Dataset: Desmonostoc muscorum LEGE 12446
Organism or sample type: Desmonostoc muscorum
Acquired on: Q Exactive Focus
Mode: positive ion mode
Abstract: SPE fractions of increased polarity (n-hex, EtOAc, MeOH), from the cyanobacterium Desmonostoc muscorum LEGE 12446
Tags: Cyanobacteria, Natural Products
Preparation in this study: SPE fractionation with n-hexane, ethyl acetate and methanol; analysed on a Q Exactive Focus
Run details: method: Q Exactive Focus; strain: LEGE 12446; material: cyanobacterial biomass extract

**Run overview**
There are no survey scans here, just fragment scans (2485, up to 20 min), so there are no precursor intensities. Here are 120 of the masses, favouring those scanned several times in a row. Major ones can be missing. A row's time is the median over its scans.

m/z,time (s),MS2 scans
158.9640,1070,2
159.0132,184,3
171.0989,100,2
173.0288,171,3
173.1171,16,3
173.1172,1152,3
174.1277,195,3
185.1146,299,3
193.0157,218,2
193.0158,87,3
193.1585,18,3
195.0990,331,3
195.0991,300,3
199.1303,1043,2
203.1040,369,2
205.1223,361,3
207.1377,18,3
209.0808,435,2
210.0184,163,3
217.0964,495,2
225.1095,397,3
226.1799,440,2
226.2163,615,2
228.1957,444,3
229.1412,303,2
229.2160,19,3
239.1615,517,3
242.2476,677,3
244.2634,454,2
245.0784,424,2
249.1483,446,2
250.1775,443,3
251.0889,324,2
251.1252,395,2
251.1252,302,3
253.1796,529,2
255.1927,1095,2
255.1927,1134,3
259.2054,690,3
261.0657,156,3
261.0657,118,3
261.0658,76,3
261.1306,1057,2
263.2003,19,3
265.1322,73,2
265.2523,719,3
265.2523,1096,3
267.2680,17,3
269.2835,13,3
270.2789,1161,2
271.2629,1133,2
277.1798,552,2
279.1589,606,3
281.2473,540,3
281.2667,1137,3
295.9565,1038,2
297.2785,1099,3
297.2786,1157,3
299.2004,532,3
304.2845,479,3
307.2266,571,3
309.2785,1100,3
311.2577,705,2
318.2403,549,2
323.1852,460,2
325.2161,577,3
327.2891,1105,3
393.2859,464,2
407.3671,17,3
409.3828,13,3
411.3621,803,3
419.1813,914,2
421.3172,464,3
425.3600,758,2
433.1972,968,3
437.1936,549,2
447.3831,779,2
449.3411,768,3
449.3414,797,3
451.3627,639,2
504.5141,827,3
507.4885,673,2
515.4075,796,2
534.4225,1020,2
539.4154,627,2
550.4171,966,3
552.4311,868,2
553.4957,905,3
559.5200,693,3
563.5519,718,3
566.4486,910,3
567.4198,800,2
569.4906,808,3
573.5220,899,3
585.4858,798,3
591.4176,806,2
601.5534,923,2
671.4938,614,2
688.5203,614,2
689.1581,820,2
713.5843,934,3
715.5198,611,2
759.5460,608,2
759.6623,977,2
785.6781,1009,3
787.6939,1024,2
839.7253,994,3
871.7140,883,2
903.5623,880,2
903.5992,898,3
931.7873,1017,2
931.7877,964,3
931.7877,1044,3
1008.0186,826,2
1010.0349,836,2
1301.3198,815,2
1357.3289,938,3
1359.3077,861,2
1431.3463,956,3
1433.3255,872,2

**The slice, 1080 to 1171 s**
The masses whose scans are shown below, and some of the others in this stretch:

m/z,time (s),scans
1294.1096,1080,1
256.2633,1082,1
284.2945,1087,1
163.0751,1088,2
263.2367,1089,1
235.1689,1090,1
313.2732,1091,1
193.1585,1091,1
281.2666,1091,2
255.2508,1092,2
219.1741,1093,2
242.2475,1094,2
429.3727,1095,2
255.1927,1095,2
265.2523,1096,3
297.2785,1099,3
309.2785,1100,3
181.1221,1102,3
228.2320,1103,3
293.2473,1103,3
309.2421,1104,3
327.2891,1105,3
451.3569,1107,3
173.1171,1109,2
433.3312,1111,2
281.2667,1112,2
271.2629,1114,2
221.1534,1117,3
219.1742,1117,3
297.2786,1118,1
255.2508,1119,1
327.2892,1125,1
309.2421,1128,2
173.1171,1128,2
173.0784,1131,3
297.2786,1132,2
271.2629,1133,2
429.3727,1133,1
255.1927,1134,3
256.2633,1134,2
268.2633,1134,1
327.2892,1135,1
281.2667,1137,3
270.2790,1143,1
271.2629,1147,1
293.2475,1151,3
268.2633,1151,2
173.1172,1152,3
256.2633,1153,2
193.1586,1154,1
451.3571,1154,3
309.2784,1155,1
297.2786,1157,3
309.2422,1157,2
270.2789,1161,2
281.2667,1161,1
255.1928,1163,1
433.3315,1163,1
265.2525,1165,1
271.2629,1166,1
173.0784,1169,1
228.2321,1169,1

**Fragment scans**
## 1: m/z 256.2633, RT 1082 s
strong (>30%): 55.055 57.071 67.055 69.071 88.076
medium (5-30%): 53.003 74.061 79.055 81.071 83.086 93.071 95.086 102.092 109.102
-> Tentatively Palmitamide, CCCCCCCCCCCCCCCC(N)=O or a related isomer (C16H33NO, [M+H]+).
Annotated peaks:
  m/z 109.102 C8H13+
  m/z 102.092 C5H12NO+
  m/z 95.086 C7H11+
  m/z 93.071 C7H9+
  m/z 88.076 C4H10NO+
  m/z 83.086 C6H11+
  m/z 81.071 C6H9+
  m/z 79.055 C6H7+
  m/z 74.061 C3H8NO+
  m/z 69.071 C5H9+
  m/z 67.055 C5H7+
  m/z 57.071 C4H9+
  m/z 55.055 C4H7+
Chance of each structure for C16H33NO [M+H]+:
  Palmitamide, CCCCCCCCCCCCCCCC(N)=O (41%)
  other (59%)

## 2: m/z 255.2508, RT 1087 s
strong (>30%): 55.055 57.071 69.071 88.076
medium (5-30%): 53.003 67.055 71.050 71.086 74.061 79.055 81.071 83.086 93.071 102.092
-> A weak lead: FA 16:1 amide, C16H31NO, [M+H]+. The selected precursor is its M+1 isotope peak.

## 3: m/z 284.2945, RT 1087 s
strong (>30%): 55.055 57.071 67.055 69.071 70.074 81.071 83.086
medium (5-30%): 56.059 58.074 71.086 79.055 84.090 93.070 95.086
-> Composition C18H38NO+; not identified further.
Annotated peaks:
  m/z 95.086 C7H11+
  m/z 93.070 C7H9+
  m/z 83.086 C6H11+
  m/z 81.071 C6H9+
  m/z 79.055 C6H7+
  m/z 71.086 C5H11+
  m/z 69.071 C5H9+
  m/z 67.055 C5H7+
  m/z 57.071 C4H9+
  m/z 55.055 C4H7+

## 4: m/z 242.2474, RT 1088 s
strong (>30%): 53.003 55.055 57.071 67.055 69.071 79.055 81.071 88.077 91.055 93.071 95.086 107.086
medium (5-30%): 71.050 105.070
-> Composition C15H32NO+; not identified further.
Annotated peaks:
  m/z 107.086 C8H11+
  m/z 95.086 C7H11+
  m/z 93.071 C7H9+
  m/z 81.071 C6H9+
  m/z 79.055 C6H7+
  m/z 71.050 C4H7O+
  m/z 69.071 C5H9+
  m/z 67.055 C5H7+
  m/z 57.071 C4H9+
  m/z 55.055 C4H7+

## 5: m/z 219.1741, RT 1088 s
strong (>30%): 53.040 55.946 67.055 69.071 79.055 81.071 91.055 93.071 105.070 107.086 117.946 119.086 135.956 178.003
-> Composition C15H23O+; not identified further.
Annotated peaks:
  m/z 119.086 C9H11+
  m/z 107.086 C8H11+
  m/z 105.070 C8H9+
  m/z 93.071 C7H9+
  m/z 91.055 C7H7+
  m/z 81.071 C6H9+
  m/z 79.055 C6H7+
  m/z 69.071 C5H9+
  m/z 67.055 C5H7+
  m/z 53.040 C4H5+

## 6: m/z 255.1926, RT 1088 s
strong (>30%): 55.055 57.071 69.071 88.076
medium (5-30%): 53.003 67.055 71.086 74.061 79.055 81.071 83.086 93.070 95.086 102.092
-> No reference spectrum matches. No confident formula. Low-mass fragments fit 71.086 C5H11+.

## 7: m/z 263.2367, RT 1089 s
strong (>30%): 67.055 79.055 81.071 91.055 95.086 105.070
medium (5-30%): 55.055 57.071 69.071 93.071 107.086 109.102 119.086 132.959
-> Composition C18H31O+; not identified further. Class: Fatty Acyls.
Annotated peaks:
  m/z 119.086 C9H11+
  m/z 109.102 C8H13+
  m/z 107.086 C8H11+
  m/z 105.070 C8H9+
  m/z 95.086 C7H11+
  m/z 93.071 C7H9+
  m/z 91.055 C7H7+
  m/z 81.071 C6H9+
  m/z 79.055 C6H7+
  m/z 69.071 C5H9+
  m/z 67.055 C5H7+
  m/z 57.071 C4H9+
  m/z 55.055 C4H7+

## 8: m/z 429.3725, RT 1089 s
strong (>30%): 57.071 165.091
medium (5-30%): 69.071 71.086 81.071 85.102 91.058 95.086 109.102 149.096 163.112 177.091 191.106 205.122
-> Best ion formula, uncertain: C29H49O2+. Class: Prenol lipids.
Annotated peaks:
  m/z 165.091 C10H13O2+
  m/z 109.102 C8H13+
  m/z 95.086 C7H11+
  m/z 85.102 C6H13+
  m/z 81.071 C6H9+
  m/z 71.086 C5H11+
  m/z 69.071 C5H9+
  m/z 57.071 C4H9+
Chance of each structure:
  Cc1c(C)c2c(c(C)c1O)C=CC(C)(CCCC(C)CCCC(C)CCCC(C)C)O2 as [M+H]+ (20%)
  Tocopherylquinone, CC1=C(C)C(=O)C(CCC(C)(O)CCCC(C)CCCC(C)CCCC(C)C)=C(C)C1=O as [M+H-H2O]+ (6%)
  Cc1c(C)c2c(c(C)c1O)CCC(C)(CCCC(C)CCCC(C)CCCC(C)(C)O)O2 as [M+H-H2O]+ (4%)
  other (70%)

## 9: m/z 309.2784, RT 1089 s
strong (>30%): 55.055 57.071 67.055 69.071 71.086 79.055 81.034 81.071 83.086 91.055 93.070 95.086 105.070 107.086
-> Composition C20H37O2+; not identified further.
Annotated peaks:
  m/z 107.086 C8H11+
  m/z 105.070 C8H9+
  m/z 95.086 C7H11+
  m/z 93.070 C7H9+
  m/z 91.055 C7H7+
  m/z 83.086 C6H11+
  m/z 81.071 C6H9+
  m/z 81.034 C5H5O+
  m/z 79.055 C6H7+
  m/z 71.086 C5H11+
  m/z 69.071 C5H9+
  m/z 67.055 C5H7+
  m/z 57.071 C4H9+
  m/z 55.055 C4H7+

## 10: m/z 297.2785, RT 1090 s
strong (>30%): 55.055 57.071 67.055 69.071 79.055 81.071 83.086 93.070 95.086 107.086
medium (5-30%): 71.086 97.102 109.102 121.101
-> C19H37O2+; most likely C19H36O2 as [M+H]+. No structure assigned.
Annotated peaks:
  m/z 121.101 C9H13+
  m/z 109.102 C8H13+
  m/z 107.086 C8H11+
  m/z 97.102 C7H13+
  m/z 95.086 C7H11+
  m/z 93.070 C7H9+
  m/z 83.086 C6H11+
  m/z 81.071 C6H9+
  m/z 79.055 C6H7+
  m/z 71.086 C5H11+
  m/z 69.071 C5H9+
  m/z 67.055 C5H7+
  m/z 57.071 C4H9+
  m/z 55.055 C4H7+

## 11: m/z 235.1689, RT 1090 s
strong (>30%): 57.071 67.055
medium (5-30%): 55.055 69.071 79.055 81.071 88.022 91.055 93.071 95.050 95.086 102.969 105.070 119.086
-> C15H23O2+; most likely C15H22O2 as [M+H]+. No structure assigned.
Annotated peaks:
  m/z 119.086 C9H11+
  m/z 105.070 C8H9+
  m/z 95.086 C7H11+
  m/z 95.050 C6H7O+
  m/z 93.071 C7H9+
  m/z 91.055 C7H7+
  m/z 81.071 C6H9+
  m/z 79.055 C6H7+
  m/z 69.071 C5H9+
  m/z 67.055 C5H7+
  m/z 57.071 C4H9+
  m/z 55.055 C4H7+
Chance of each structure for C15H22O2 [M+H]+:
  3,5-Ditert-butyl-4-hydroxybenzaldehyde, CC(C)(C)c1cc(C=O)cc(C(C)(C)C)c1O (20%)
  other (80%)

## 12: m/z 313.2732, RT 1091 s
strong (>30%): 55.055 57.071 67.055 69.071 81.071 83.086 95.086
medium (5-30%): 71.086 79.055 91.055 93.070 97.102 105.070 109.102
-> Composition C19H37O3+; not identified further. Class: Fatty Acyls.
Annotated peaks:
  m/z 109.102 C8H13+
  m/z 105.070 C8H9+
  m/z 97.102 C7H13+
  m/z 95.086 C7H11+
  m/z 93.070 C7H9+
  m/z 91.055 C7H7+
  m/z 83.086 C6H11+
  m/z 81.071 C6H9+
  m/z 79.055 C6H7+
  m/z 71.086 C5H11+
  m/z 69.071 C5H9+
  m/z 67.055 C5H7+
  m/z 57.071 C4H9+
  m/z 55.055 C4H7+

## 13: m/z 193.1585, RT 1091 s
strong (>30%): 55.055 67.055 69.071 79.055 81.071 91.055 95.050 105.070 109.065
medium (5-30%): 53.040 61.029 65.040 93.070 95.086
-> C13H21O+; most likely C13H20O as [M+H]+. No structure assigned.
Annotated peaks:
  m/z 109.065 C7H9O+ (C6H12 lost)
  m/z 105.070 C8H9+ (C5H12O lost)
  m/z 95.086 C7H11+ (C6H10O lost)
  m/z 95.050 C6H7O+ (C7H14 lost)
  m/z 93.070 C7H9+
  m/z 91.055 C7H7+
  m/z 81.071 C6H9+
  m/z 79.055 C6H7+
  m/z 69.071 C5H9+
  m/z 67.055 C5H7+
  m/z 65.040 C5H5+
  m/z 55.055 C4H7+
  m/z 53.040 C4H5+
Chance of each structure for C13H20O [M+H]+:
  Ionone, CC(=O)C=CC1C(C)=CCCC1(C)C (8%)
  11-methyldodeca-3,5,7-trien-2-one, CC(=O)C=CC=CC=CCCC(C)C (4%)
  trideca-3,5,7-trien-2-one, CCCCCC=CC=CC=CC(C)=O (3%)
  other (85%)

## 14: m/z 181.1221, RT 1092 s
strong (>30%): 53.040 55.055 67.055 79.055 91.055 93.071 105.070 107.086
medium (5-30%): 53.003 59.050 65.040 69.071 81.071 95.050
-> C11H17O2+; most likely C11H16O2 as [M+H]+. No structure assigned.
Annotated peaks:
  m/z 107.086 C8H11+ (C3H6O2 lost)
  m/z 105.070 C8H9+ (C3H8O2 lost)
  m/z 95.050 C6H7O+ (C5H10O lost)
  m/z 93.071 C7H9+ (C4H8O2 lost)
  m/z 91.055 C7H7+ (C4H10O2 lost)
  m/z 81.071 C6H9+
  m/z 79.055 C6H7+
  m/z 69.071 C5H9+
  m/z 67.055 C5H7+
  m/z 65.040 C5H5+
  m/z 59.050 C3H7O+
  m/z 55.055 C4H7+
  m/z 53.040 C4H5+
  m/z 53.003 C3HO+
Chance of each structure for C11H16O2 [M+H]+:
  Dihydroactinidiolide, CC1(C)CCCC2(C)OC(=O)C=C12 (18%)
  5-methyl-6-[(1E,3E)-penta-1,3-dienyl]oxan-2-one, CC=CC=CC1OC(=O)CCC1C (6%)
  C=C(C)C1CC(=O)C2(C)OC2(C)C1 (5%)
  6,6,8-trimethyl-2-oxabicyclo[3.3.1]non-7-en-3-one, CC1=CC(C)(C)C2CC(=O)OC1C2 (3%)
  other (68%)

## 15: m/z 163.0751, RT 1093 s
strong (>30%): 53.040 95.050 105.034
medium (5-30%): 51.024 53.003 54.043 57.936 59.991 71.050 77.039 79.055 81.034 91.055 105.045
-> C10H11O2+; most likely C10H10O2 as [M+H]+. No structure assigned.
Annotated peaks:
  m/z 105.034 C7H5O+ (C3H6O lost)
  m/z 95.050 C6H7O+ (C4H4O lost)
  m/z 91.055 C7H7+ (C3H4O2 lost)
  m/z 81.034 C5H5O+ (C5H6O lost)
  m/z 79.055 C6H7+ (C4H4O2 lost)
  m/z 77.039 C6H5+ (C4H6O2 lost)
  m/z 71.050 C4H7O+ (C6H4O lost)
  m/z 53.040 C4H5+
  m/z 53.003 C3HO+
  m/z 51.024 C4H3+
Chance of each structure for C10H10O2 [M+H]+:
  Allyl benzoate, C=CCOC(=O)c1ccccc1 (9%)
  2-(oxiran-2-yl)-1-phenylethanone, O=C(CC1CO1)c1ccccc1 (6%)
  other (85%)

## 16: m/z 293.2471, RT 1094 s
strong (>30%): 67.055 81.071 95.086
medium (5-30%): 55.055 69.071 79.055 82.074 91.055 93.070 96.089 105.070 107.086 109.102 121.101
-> C19H33O2+; most likely C19H32O2 as [M+H]+. No structure assigned. Class: Fatty Acyls.
Annotated peaks:
  m/z 121.101 C9H13+
  m/z 109.102 C8H13+
  m/z 107.086 C8H11+
  m/z 105.070 C8H9+
  m/z 95.086 C7H11+
  m/z 93.070 C7H9+
  m/z 91.055 C7H7+
  m/z 81.071 C6H9+
  m/z 79.055 C6H7+
  m/z 69.071 C5H9+
  m/z 67.055 C5H7+
  m/z 55.055 C4H7+

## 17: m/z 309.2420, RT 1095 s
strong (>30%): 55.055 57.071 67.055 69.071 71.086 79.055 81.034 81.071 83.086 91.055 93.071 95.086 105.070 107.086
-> A weak lead: FA 18:3;O methyl ester, C19H32O3, [M+H]+.
Annotated peaks:
  m/z 107.086 C8H11+
  m/z 105.070 C8H9+
  m/z 95.086 C7H11+
  m/z 93.071 C7H9+
  m/z 91.055 C7H7+
  m/z 83.086 C6H11+
  m/z 81.071 C6H9+
  m/z 81.034 C5H5O+
  m/z 79.055 C6H7+
  m/z 71.086 C5H11+
  m/z 69.071 C5H9+
  m/z 67.055 C5H7+
  m/z 57.071 C4H9+
  m/z 55.055 C4H7+

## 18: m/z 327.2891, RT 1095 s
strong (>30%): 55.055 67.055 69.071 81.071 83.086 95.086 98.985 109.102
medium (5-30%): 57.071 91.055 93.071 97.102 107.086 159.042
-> C20H39O3+; most likely C20H38O3 as [M+H]+. No structure assigned.
Annotated peaks:
  m/z 109.102 C8H13+
  m/z 107.086 C8H11+
  m/z 97.102 C7H13+
  m/z 95.086 C7H11+
  m/z 93.071 C7H9+
  m/z 91.055 C7H7+
  m/z 83.086 C6H11+
  m/z 81.071 C6H9+
  m/z 69.071 C5H9+
  m/z 67.055 C5H7+
  m/z 57.071 C4H9+
  m/z 55.055 C4H7+

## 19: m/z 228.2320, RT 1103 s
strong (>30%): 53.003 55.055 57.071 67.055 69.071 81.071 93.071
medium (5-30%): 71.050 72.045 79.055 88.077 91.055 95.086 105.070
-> Tentatively Tetradecanamide, CCCCCCCCCCCCCC(N)=O or a related isomer (C14H29NO, [M+H]+).
Annotated peaks:
  m/z 95.086 C7H11+
  m/z 93.071 C7H9+
  m/z 88.077 C4H10NO+
  m/z 81.071 C6H9+
  m/z 79.055 C6H7+
  m/z 72.045 C3H6NO+
  m/z 71.050 C4H7O+
  m/z 69.071 C5H9+
  m/z 67.055 C5H7+
  m/z 57.071 C4H9+
  m/z 55.055 C4H7+
Chance of each structure for C14H29NO [M+H]+:
  Tetradecanamide, CCCCCCCCCCCCCC(N)=O (36%)
  other (64%)

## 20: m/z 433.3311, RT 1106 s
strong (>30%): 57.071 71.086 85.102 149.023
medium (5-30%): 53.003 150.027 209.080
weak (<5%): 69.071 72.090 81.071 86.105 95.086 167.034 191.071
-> C27H45O4+; most likely C27H44O4 as [M+H]+. No structure assigned. Class: Benzene and substituted derivatives.
Annotated peaks:
  m/z 191.071 C11H11O3+
  m/z 149.023 C8H5O3+
  m/z 85.102 C6H13+
  m/z 71.086 C5H11+
  m/z 57.071 C4H9+
  m/z 53.003 C3HO+
Chance of each structure for C27H44O4 [M+H]+:
  CC(C)CCCCCCCOC(=O)c1ccccc1C(=O)OCCCCCCC(C)C (14%)
  2-O-decyl 1-O-nonyl benzene-1,2-dicarboxylate, CCCCCCCCCCOC(=O)c1ccccc1C(=O)OCCCCCCCCC (9%)
  other (77%)

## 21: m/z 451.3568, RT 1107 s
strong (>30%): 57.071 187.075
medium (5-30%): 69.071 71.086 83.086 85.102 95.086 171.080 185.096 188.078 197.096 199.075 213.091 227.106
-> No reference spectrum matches. No confident formula. Low-mass fragments fit 95.086 C7H11+, 85.102 C6H13+, 83.086 C6H11+, 71.086 C5H11+, 69.071 C5H9+.

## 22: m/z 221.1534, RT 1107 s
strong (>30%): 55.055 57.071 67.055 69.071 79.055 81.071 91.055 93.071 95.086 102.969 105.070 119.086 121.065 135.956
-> Composition C14H21O2+; not identified further.
Annotated peaks:
  m/z 121.065 C8H9O+
  m/z 119.086 C9H11+
  m/z 105.070 C8H9+
  m/z 95.086 C7H11+
  m/z 93.071 C7H9+
  m/z 91.055 C7H7+
  m/z 81.071 C6H9+
  m/z 79.055 C6H7+
  m/z 69.071 C5H9+
  m/z 67.055 C5H7+
  m/z 57.071 C4H9+
  m/z 55.055 C4H7+

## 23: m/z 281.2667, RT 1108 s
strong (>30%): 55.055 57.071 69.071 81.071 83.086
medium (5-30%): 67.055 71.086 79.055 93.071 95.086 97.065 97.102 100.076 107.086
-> Composition C18H34NO+; not identified further. The selected precursor is its M+1 isotope peak.

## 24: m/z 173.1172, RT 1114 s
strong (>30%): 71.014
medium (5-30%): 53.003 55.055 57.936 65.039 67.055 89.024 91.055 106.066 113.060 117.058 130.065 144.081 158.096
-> C9H17O3+; most likely C9H16O3 as [M+H]+. No structure assigned.
Annotated peaks:
  m/z 113.060 C6H9O2+ (C3H8O lost)
  m/z 91.055 C7H7+
  m/z 89.024 C3H5O3+ (C6H12 lost)
  m/z 71.014 C3H3O2+
  m/z 67.055 C5H7+
  m/z 65.039 C5H5+
  m/z 55.055 C4H7+
  m/z 53.003 C3HO+

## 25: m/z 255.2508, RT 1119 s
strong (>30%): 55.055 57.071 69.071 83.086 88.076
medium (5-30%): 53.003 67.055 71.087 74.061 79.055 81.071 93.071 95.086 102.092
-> A weak lead: FA 16:1 amide, C16H31NO, [M+H]+. The selected precursor is its M+1 isotope peak.

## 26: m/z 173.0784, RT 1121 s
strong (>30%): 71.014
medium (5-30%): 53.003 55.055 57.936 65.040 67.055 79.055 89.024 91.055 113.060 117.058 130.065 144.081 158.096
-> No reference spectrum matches. No confident formula.

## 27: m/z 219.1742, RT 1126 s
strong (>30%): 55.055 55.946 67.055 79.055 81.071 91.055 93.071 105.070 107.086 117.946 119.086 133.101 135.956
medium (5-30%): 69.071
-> Composition C15H23O+; not identified further. Possibly formed in the source.
Annotated peaks:
  m/z 133.101 C10H13+ (C5H10O lost)
  m/z 119.086 C9H11+
  m/z 107.086 C8H11+
  m/z 105.070 C8H9+
  m/z 93.071 C7H9+
  m/z 91.055 C7H7+
  m/z 81.071 C6H9+
  m/z 79.055 C6H7+
  m/z 69.071 C5H9+
  m/z 67.055 C5H7+
  m/z 55.055 C4H7+

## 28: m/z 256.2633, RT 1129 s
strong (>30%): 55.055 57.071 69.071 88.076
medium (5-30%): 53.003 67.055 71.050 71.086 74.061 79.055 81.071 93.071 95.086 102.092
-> Tentatively Palmitamide, CCCCCCCCCCCCCCCC(N)=O or a related isomer (C16H33NO, [M+H]+).
Annotated peaks:
  m/z 102.092 C5H12NO+
  m/z 95.086 C7H11+
  m/z 93.071 C7H9+
  m/z 88.076 C4H10NO+
  m/z 81.071 C6H9+
  m/z 79.055 C6H7+
  m/z 74.061 C3H8NO+
  m/z 71.086 C5H11+
  m/z 71.050 C4H7O+
  m/z 69.071 C5H9+
  m/z 67.055 C5H7+
  m/z 57.071 C4H9+
  m/z 55.055 C4H7+
Chance of each structure for C16H33NO [M+H]+:
  Palmitamide, CCCCCCCCCCCCCCCC(N)=O (42%)
  other (58%)

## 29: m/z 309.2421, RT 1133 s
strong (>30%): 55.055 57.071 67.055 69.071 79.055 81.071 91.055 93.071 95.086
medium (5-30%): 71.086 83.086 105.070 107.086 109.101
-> A weak lead: FA 18:3;O methyl ester, C19H32O3, [M+H]+.
Annotated peaks:
  m/z 109.101 C8H13+
  m/z 107.086 C8H11+
  m/z 105.070 C8H9+
  m/z 95.086 C7H11+
  m/z 93.071 C7H9+
  m/z 91.055 C7H7+
  m/z 83.086 C6H11+
  m/z 81.071 C6H9+
  m/z 79.055 C6H7+
  m/z 71.086 C5H11+
  m/z 69.071 C5H9+
  m/z 67.055 C5H7+
  m/z 57.071 C4H9+
  m/z 55.055 C4H7+

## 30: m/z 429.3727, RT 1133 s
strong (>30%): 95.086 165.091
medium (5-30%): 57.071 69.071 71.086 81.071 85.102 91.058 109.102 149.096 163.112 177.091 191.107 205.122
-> Best ion formula, uncertain: C29H49O2+. Class: Prenol lipids.
Annotated peaks:
  m/z 191.107 C12H15O2+
  m/z 177.091 C11H13O2+
  m/z 165.091 C10H13O2+
  m/z 163.112 C11H15O+
  m/z 149.096 C10H13O+
  m/z 109.102 C8H13+
  m/z 95.086 C7H11+
  m/z 85.102 C6H13+
  m/z 81.071 C6H9+
  m/z 71.086 C5H11+
  m/z 69.071 C5H9+
  m/z 57.071 C4H9+
Chance of each structure:
  Cc1c(C)c2c(c(C)c1O)C=CC(C)(CCCC(C)CCCC(C)CCCC(C)C)O2 as [M+H]+ (20%)
  Tocopherylquinone, CC1=C(C)C(=O)C(CCC(C)(O)CCCC(C)CCCC(C)CCCC(C)C)=C(C)C1=O as [M+H-H2O]+ (6%)
  Cc1c(C)c2c(c(C)c1O)CCC(C)(CCCC(C)CCCC(C)CCCC(C)(C)O)O2 as [M+H-H2O]+ (4%)
  other (70%)

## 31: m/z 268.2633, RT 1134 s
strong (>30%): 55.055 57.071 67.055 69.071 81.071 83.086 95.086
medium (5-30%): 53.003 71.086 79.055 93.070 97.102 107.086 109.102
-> Best ion formula, uncertain: C17H34NO+. The call may need more than this one scan.
Annotated peaks:
  m/z 109.102 C8H13+
  m/z 107.086 C8H11+
  m/z 97.102 C7H13+
  m/z 95.086 C7H11+
  m/z 93.070 C7H9+
  m/z 83.086 C6H11+
  m/z 81.071 C6H9+
  m/z 79.055 C6H7+
  m/z 71.086 C5H11+
  m/z 69.071 C5H9+
  m/z 67.055 C5H7+
  m/z 57.071 C4H9+
  m/z 55.055 C4H7+
  m/z 53.003 C3HO+

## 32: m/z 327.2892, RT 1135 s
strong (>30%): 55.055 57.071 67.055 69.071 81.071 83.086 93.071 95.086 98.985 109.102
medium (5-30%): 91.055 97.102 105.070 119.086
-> C20H39O3+; most likely C20H38O3 as [M+H]+. No structure assigned.
Annotated peaks:
  m/z 119.086 C9H11+
  m/z 109.102 C8H13+
  m/z 105.070 C8H9+
  m/z 97.102 C7H13+
  m/z 95.086 C7H11+
  m/z 93.071 C7H9+
  m/z 91.055 C7H7+
  m/z 83.086 C6H11+
  m/z 81.071 C6H9+
  m/z 69.071 C5H9+
  m/z 67.055 C5H7+
  m/z 57.071 C4H9+
  m/z 55.055 C4H7+

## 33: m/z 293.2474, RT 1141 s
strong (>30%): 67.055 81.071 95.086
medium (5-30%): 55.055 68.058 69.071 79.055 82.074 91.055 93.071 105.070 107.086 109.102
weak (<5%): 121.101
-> A weak lead: FA 18:3 methyl ester, C19H32O2, [M+H]+.
Annotated peaks:
  m/z 121.101 C9H13+
  m/z 109.102 C8H13+
  m/z 107.086 C8H11+
  m/z 105.070 C8H9+
  m/z 95.086 C7H11+
  m/z 93.071 C7H9+
  m/z 91.055 C7H7+
  m/z 81.071 C6H9+
  m/z 79.055 C6H7+
  m/z 69.071 C5H9+
  m/z 67.055 C5H7+
  m/z 55.055 C4H7+

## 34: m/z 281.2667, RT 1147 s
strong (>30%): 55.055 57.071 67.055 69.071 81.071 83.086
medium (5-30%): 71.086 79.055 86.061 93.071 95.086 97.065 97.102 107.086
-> A weak lead: FA 18:2 amide, C18H33NO, [M+H]+. The selected precursor is its M+1 isotope peak.

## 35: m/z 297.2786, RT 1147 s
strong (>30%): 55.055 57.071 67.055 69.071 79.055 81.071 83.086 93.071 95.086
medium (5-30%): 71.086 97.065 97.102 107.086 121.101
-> A weak lead: FA 18:1 methyl ester, C19H36O2, [M+H]+.
Annotated peaks:
  m/z 121.101 C9H13+
  m/z 107.086 C8H11+
  m/z 97.102 C7H13+
  m/z 97.065 C6H9O+
  m/z 95.086 C7H11+
  m/z 93.071 C7H9+
  m/z 83.086 C6H11+
  m/z 81.071 C6H9+
  m/z 79.055 C6H7+
  m/z 71.086 C5H11+
  m/z 69.071 C5H9+
  m/z 67.055 C5H7+
  m/z 57.071 C4H9+
  m/z 55.055 C4H7+

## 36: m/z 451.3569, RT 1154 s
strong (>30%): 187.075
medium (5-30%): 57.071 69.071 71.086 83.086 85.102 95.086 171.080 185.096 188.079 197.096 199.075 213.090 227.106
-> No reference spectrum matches. No confident formula. Low-mass fragments fit 95.086 C7H11+, 85.102 C6H13+, 83.086 C6H11+, 71.086 C5H11+, 69.071 C5H9+.

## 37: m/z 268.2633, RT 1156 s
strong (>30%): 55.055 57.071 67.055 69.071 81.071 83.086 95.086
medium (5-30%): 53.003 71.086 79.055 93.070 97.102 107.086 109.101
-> Best ion formula, uncertain: C17H34NO+. The call may need more than this one scan.
Annotated peaks:
  m/z 109.101 C8H13+
  m/z 107.086 C8H11+
  m/z 97.102 C7H13+
  m/z 95.086 C7H11+
  m/z 93.070 C7H9+
  m/z 83.086 C6H11+
  m/z 81.071 C6H9+
  m/z 79.055 C6H7+
  m/z 71.086 C5H11+
  m/z 69.071 C5H9+
  m/z 67.055 C5H7+
  m/z 57.071 C4H9+
  m/z 55.055 C4H7+
  m/z 53.003 C3HO+

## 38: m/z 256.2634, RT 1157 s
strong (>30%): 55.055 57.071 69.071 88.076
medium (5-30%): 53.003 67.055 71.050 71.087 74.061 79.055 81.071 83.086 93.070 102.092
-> Tentatively Palmitamide, CCCCCCCCCCCCCCCC(N)=O or a related isomer (C16H33NO, [M+H]+).
Annotated peaks:
  m/z 102.092 C5H12NO+
  m/z 93.070 C7H9+
  m/z 88.076 C4H10NO+
  m/z 83.086 C6H11+
  m/z 81.071 C6H9+
  m/z 79.055 C6H7+
  m/z 74.061 C3H8NO+
  m/z 71.087 C5H11+
  m/z 71.050 C4H7O+
  m/z 69.071 C5H9+
  m/z 67.055 C5H7+
  m/z 57.071 C4H9+
  m/z 55.055 C4H7+
Chance of each structure for C16H33NO [M+H]+:
  Palmitamide, CCCCCCCCCCCCCCCC(N)=O (42%)
  other (58%)

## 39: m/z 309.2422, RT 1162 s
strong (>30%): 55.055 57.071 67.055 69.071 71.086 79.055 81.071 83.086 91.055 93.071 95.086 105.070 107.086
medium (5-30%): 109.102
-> A weak lead: FA 18:3;O methyl ester, C19H32O3, [M+H]+.
Annotated peaks:
  m/z 109.102 C8H13+
  m/z 107.086 C8H11+
  m/z 105.070 C8H9+
  m/z 95.086 C7H11+
  m/z 93.071 C7H9+
  m/z 91.055 C7H7+
  m/z 83.086 C6H11+
  m/z 81.071 C6H9+
  m/z 79.055 C6H7+
  m/z 71.086 C5H11+
  m/z 69.071 C5H9+
  m/z 67.055 C5H7+
  m/z 57.071 C4H9+
  m/z 55.055 C4H7+

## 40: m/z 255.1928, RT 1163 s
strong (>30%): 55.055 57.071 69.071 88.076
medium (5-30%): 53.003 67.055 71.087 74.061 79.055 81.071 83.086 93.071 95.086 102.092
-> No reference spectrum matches. No confident formula.

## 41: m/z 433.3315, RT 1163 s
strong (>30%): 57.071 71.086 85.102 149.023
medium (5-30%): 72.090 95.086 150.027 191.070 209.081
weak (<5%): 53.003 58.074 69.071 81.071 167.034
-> C27H45O4+; most likely C27H44O4 as [M+H]+. No structure assigned. Class: Benzene and substituted derivatives.
Annotated peaks:
  m/z 149.023 C8H5O3+
  m/z 95.086 C7H11+
  m/z 85.102 C6H13+
  m/z 81.071 C6H9+
  m/z 71.086 C5H11+
  m/z 57.071 C4H9+
  m/z 53.003 C3HO+
Chance of each structure for C27H44O4 [M+H]+:
  CC(C)CCCCCCCOC(=O)c1ccccc1C(=O)OCCCCCCC(C)C (14%)
  2-O-decyl 1-O-nonyl benzene-1,2-dicarboxylate, CCCCCCCCCCOC(=O)c1ccccc1C(=O)OCCCCCCCCC (9%)
  other (77%)

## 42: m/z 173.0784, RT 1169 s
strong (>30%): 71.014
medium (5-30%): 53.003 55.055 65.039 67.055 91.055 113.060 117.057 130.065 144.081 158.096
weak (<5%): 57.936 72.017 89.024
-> Best ion formula, uncertain: C6H14NaO4+. The call may need more than this one scan.
Annotated peaks:
  m/z 113.060 C6H9O2+
  m/z 89.024 C3H5O3+
  m/z 71.014 C3H3O2+
  m/z 67.055 C5H7+
  m/z 65.039 C5H5+
  m/z 55.055 C4H7+
  m/z 53.003 C3HO+

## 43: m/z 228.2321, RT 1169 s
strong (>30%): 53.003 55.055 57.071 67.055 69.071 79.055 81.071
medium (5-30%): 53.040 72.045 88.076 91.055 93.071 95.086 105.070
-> Tentatively Tetradecanamide, CCCCCCCCCCCCCC(N)=O or a related isomer (C14H29NO, [M+H]+).
Annotated peaks:
  m/z 95.086 C7H11+
  m/z 93.071 C7H9+
  m/z 88.076 C4H10NO+
  m/z 81.071 C6H9+
  m/z 79.055 C6H7+
  m/z 72.045 C3H6NO+
  m/z 69.071 C5H9+
  m/z 67.055 C5H7+
  m/z 57.071 C4H9+
  m/z 55.055 C4H7+
  m/z 53.040 C4H5+
Chance of each structure for C14H29NO [M+H]+:
  Tetradecanamide, CCCCCCCCCCCCCC(N)=O (36%)
  other (64%)

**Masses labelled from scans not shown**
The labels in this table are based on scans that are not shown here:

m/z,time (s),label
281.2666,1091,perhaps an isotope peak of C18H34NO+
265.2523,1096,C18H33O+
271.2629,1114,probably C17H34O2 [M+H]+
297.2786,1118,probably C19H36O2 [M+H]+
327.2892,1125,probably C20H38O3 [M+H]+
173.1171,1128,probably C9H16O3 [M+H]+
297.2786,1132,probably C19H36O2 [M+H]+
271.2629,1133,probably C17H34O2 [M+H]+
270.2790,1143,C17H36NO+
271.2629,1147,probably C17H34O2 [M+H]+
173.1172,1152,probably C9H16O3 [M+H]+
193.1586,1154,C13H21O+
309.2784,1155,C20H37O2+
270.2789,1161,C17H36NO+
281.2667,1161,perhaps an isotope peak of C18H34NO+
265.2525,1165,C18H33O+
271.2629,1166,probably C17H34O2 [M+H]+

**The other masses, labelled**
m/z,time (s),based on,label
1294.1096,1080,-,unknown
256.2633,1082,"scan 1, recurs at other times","tentatively Palmitamide or an isomer, C16H33NO [M+H]+, usually a lab contaminant (perhaps background, or a peak's tail)"
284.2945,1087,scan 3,C18H38NO+
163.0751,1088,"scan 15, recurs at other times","probably C10H10O2 [M+H]+ (perhaps background, or a peak's tail)"
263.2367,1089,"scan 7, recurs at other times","C18H31O+ (perhaps background, or a peak's tail)"
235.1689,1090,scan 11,probably C15H22O2 [M+H]+
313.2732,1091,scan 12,C19H37O3+
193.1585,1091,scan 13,probably C13H20O [M+H]+
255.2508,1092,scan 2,perhaps an isotope peak of C16H32NO+
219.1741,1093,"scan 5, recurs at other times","C15H23O+ (perhaps background, or a peak's tail)"
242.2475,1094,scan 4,C15H32NO+
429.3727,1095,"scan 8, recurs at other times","tentatively C29H49O2+ (perhaps background, or a peak's tail)"
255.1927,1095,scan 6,unknown
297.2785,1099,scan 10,probably C19H36O2 [M+H]+
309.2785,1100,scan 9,C20H37O2+
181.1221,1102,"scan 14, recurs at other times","probably C11H16O2 [M+H]+ (perhaps background, or a peak's tail)"
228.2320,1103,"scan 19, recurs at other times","tentatively Tetradecanamide or an isomer, C14H29NO [M+H]+, usually a lab contaminant (perhaps background, or a peak's tail)"
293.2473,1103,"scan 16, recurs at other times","probably C19H32O2 [M+H]+ (perhaps background, or a peak's tail)"
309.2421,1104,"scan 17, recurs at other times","tentatively FA 18:3;O methyl ester, C19H32O3 [M+H]+ (perhaps background, or a peak's tail)"
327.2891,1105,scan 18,probably C20H38O3 [M+H]+
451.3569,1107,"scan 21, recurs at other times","unknown (perhaps background, or a peak's tail)"
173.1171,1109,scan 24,probably C9H16O3 [M+H]+
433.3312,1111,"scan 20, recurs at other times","probably C27H44O4 [M+H]+ (perhaps background, or a peak's tail)"
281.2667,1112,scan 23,perhaps an isotope peak of C18H34NO+
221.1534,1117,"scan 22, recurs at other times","C14H21O2+ (perhaps background, or a peak's tail)"
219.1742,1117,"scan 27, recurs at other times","C15H23O+ (perhaps background, or a peak's tail)"
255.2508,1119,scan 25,perhaps an isotope peak of C16H32NO+
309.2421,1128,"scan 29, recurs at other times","tentatively FA 18:3;O methyl ester, C19H32O3 [M+H]+ (perhaps background, or a peak's tail)"
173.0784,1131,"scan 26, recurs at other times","unknown (perhaps background, or a peak's tail)"
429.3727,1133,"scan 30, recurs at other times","tentatively C29H49O2+ (perhaps background, or a peak's tail)"
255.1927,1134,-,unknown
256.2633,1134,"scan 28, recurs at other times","tentatively Palmitamide or an isomer, C16H33NO [M+H]+, usually a lab contaminant (perhaps background, or a peak's tail)"
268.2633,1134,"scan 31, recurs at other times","tentatively C17H34NO+ (perhaps background, or a peak's tail)"
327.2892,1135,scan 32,probably C20H38O3 [M+H]+
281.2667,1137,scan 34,perhaps an isotope peak of C18H34NO+
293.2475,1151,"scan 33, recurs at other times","tentatively FA 18:3 methyl ester, C19H32O2 [M+H]+ (perhaps background, or a peak's tail)"
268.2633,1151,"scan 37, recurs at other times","tentatively C17H34NO+ (perhaps background, or a peak's tail)"
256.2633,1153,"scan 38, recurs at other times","tentatively Palmitamide or an isomer, C16H33NO [M+H]+, usually a lab contaminant (perhaps background, or a peak's tail)"
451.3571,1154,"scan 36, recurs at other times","unknown (perhaps background, or a peak's tail)"
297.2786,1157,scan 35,"tentatively FA 18:1 methyl ester, C19H36O2 [M+H]+"
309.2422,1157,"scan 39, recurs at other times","tentatively FA 18:3;O methyl ester, C19H32O3 [M+H]+ (perhaps background, or a peak's tail)"
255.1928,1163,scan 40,unknown
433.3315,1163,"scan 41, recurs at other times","probably C27H44O4 [M+H]+ (perhaps background, or a peak's tail)"
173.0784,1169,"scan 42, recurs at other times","tentatively C6H14NaO4+ (perhaps background, or a peak's tail)"
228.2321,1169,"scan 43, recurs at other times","tentatively Tetradecanamide or an isomer, C14H29NO [M+H]+, usually a lab contaminant (perhaps background, or a peak's tail)"